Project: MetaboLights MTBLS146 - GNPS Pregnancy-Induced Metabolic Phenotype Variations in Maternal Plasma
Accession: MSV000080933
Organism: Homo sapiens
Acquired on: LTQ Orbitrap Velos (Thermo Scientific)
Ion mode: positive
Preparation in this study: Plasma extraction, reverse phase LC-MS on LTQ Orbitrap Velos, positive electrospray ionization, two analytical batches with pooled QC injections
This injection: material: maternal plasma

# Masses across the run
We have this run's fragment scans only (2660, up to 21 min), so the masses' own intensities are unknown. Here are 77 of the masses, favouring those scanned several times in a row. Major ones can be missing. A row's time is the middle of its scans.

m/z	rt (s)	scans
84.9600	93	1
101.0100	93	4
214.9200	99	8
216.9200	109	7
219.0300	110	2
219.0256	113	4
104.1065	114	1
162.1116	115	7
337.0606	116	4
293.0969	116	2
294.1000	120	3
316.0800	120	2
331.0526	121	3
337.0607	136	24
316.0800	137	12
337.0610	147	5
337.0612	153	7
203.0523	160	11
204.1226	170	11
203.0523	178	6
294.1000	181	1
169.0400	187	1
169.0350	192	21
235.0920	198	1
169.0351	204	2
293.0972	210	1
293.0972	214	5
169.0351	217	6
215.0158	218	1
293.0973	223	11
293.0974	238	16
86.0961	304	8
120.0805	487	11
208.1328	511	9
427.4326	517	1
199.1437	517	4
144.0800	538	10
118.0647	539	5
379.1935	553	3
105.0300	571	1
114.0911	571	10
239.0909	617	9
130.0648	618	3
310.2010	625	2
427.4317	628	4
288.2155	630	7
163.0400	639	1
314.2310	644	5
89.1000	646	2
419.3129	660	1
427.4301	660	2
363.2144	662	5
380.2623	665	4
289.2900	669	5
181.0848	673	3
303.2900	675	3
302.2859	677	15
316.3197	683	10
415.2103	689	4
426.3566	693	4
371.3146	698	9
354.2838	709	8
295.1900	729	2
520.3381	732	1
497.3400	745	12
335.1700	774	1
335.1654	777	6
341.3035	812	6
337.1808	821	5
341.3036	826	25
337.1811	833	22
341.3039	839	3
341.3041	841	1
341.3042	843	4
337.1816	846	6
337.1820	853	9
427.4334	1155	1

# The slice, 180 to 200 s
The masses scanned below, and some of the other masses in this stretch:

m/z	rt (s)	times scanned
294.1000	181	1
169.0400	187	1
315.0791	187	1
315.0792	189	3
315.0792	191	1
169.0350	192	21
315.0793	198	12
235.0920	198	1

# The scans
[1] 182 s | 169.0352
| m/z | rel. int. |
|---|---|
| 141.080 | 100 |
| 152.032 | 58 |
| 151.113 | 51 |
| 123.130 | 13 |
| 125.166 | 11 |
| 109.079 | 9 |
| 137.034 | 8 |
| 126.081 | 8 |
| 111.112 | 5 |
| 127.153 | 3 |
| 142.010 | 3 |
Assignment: Tentative composition C5H5N4O3+. A better scan would help confirm this. Some main peaks are unassigned, so the spectrum may be mixed.

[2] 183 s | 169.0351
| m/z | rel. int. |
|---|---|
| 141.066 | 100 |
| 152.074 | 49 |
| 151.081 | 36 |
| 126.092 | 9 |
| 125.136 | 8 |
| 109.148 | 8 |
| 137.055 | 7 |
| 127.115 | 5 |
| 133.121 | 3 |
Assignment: Tentative composition C5H5N4O3+. A better scan would help confirm this. Some main peaks are unassigned, so the spectrum may be mixed.

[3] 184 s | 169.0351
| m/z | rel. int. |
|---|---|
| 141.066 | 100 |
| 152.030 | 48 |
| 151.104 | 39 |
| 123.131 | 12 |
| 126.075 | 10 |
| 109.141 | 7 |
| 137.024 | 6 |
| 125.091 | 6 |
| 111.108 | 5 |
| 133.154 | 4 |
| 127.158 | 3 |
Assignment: Tentative composition C5H5N4O3+. A better scan would help confirm this. Some main peaks are unassigned, so the spectrum may be mixed.

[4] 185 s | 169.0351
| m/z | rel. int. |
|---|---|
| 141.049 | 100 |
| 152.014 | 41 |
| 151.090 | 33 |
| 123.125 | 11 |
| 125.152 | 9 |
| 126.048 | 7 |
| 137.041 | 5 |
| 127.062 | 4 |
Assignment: Tentative composition C5H5N4O3+. A better scan would help confirm this. Some main peaks are unassigned, so the spectrum may be mixed.

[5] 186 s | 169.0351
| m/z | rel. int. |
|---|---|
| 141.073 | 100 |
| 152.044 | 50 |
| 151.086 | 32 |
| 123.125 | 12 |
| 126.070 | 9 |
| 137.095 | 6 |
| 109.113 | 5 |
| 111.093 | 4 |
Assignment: Tentative composition C5H5N4O3+. A better scan would help confirm this. Some main peaks are unassigned, so the spectrum may be mixed.

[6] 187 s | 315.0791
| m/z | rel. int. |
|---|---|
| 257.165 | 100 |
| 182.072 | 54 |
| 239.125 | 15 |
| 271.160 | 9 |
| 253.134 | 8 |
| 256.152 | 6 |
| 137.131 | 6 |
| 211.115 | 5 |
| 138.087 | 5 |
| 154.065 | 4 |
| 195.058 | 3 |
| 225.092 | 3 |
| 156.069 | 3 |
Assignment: Tentative composition C10H16N2NaO8+. A better scan would help confirm this. Some main peaks are unassigned, so the spectrum may be mixed.

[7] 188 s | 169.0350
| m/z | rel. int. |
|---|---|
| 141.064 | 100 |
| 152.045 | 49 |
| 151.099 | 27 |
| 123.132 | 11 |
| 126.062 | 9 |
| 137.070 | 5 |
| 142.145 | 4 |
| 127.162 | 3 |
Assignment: Tentative composition C5H5N4O3+. A better scan would help confirm this. Some main peaks are unassigned, so the spectrum may be mixed.

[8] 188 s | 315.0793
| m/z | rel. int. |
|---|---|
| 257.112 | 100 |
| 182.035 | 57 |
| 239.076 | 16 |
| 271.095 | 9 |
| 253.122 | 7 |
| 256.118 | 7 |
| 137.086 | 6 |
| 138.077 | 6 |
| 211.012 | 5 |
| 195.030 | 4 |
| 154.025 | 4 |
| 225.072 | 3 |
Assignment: Tentative composition C10H16N2NaO8+. A better scan would help confirm this. Some main peaks are unassigned, so the spectrum may be mixed.

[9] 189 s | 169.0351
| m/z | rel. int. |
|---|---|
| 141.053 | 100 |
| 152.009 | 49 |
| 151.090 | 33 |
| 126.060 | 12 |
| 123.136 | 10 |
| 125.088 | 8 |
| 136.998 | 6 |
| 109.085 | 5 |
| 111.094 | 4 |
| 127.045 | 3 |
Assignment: Composition C5H5N4O3+; not identified further. A better scan would help confirm this. Some main peaks are unassigned, so the spectrum may be mixed.

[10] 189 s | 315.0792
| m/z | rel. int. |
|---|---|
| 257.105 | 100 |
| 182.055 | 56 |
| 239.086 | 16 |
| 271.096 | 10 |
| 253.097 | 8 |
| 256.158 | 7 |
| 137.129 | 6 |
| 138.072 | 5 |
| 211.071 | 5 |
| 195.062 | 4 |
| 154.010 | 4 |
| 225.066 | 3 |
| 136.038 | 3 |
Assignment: Tentative composition C10H16N2NaO8+. A better scan would help confirm this. Some main peaks are unassigned, so the spectrum may be mixed.

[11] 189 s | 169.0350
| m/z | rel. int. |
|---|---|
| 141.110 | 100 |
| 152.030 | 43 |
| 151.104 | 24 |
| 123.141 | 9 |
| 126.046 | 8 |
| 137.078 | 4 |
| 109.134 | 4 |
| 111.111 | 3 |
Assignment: Tentative composition C5H5N4O3+. A better scan would help confirm this. Some main peaks are unassigned, so the spectrum may be mixed.

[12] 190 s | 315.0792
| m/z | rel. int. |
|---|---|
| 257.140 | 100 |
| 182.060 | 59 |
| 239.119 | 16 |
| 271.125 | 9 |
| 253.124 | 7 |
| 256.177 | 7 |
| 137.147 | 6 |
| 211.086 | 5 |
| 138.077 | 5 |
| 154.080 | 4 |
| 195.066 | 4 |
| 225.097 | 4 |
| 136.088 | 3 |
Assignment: Tentative composition C10H16N2NaO8+. A better scan would help confirm this. Some main peaks are unassigned, so the spectrum may be mixed.

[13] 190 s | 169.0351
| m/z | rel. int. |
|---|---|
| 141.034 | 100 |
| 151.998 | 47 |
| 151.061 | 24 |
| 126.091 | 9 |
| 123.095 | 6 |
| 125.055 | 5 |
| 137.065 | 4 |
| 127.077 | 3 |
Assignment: Tentative composition C5H5N4O3+. A better scan would help confirm this. Some main peaks are unassigned, so the spectrum may be mixed.

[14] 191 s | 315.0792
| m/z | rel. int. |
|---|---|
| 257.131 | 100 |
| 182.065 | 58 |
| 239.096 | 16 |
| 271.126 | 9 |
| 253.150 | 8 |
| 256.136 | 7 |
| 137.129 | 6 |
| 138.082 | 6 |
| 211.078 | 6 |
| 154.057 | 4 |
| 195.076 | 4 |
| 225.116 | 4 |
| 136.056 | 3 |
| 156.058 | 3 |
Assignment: Tentative composition C10H16N2NaO8+. A better scan would help confirm this. Some main peaks are unassigned, so the spectrum may be mixed.

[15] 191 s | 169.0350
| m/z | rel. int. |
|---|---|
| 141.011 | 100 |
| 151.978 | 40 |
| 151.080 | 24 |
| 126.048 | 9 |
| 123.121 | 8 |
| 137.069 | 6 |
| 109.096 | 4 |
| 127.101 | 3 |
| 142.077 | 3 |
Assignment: Composition C5H5N4O3+; not identified further. A better scan would help confirm this. Some main peaks are unassigned, so the spectrum may be mixed.

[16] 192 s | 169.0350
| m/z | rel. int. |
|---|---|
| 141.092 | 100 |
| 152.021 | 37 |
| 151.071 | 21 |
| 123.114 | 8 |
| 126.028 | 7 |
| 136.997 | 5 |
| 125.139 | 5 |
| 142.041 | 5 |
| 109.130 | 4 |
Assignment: Composition C5H5N4O3+; not identified further. A better scan would help confirm this. Some main peaks are unassigned, so the spectrum may be mixed.

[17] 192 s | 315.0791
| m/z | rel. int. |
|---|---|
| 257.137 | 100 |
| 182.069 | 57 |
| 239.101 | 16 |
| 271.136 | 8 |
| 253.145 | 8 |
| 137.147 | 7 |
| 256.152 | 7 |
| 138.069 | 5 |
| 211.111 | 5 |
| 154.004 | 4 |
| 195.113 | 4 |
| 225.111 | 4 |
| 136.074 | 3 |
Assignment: Tentative composition C10H16N2NaO8+. A better scan would help confirm this. Some main peaks are unassigned, so the spectrum may be mixed.

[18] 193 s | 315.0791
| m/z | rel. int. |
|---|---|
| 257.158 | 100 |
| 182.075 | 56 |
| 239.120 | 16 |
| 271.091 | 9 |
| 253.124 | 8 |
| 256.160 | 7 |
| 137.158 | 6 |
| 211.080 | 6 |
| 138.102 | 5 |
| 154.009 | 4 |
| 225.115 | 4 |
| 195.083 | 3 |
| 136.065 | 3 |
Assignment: Composition C10H16N2NaO8+; not identified further. A better scan would help confirm this. Some main peaks are unassigned, so the spectrum may be mixed.

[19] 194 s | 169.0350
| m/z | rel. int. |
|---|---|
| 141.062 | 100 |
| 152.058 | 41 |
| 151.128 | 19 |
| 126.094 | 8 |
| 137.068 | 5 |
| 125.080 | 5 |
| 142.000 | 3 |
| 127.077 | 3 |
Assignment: Tentative composition C5H5N4O3+. A better scan would help confirm this. Some main peaks are unassigned, so the spectrum may be mixed.

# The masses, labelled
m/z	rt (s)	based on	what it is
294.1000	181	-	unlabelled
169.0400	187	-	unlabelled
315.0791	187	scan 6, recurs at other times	tentatively C10H16N2NaO8+ (the spectrum may be mixed) (perhaps background, or a peak's tail)
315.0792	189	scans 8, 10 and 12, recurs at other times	tentatively C10H16N2NaO8+ (the spectrum may be mixed) (perhaps background, or a peak's tail)
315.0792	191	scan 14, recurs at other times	tentatively C10H16N2NaO8+ (the spectrum may be mixed) (perhaps background, or a peak's tail)
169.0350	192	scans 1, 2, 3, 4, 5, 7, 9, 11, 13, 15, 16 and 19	tentatively C5H5N4O3+ (the spectrum may be mixed)
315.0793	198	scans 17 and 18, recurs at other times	tentatively C10H16N2NaO8+ (the spectrum may be mixed) (perhaps background, or a peak's tail)
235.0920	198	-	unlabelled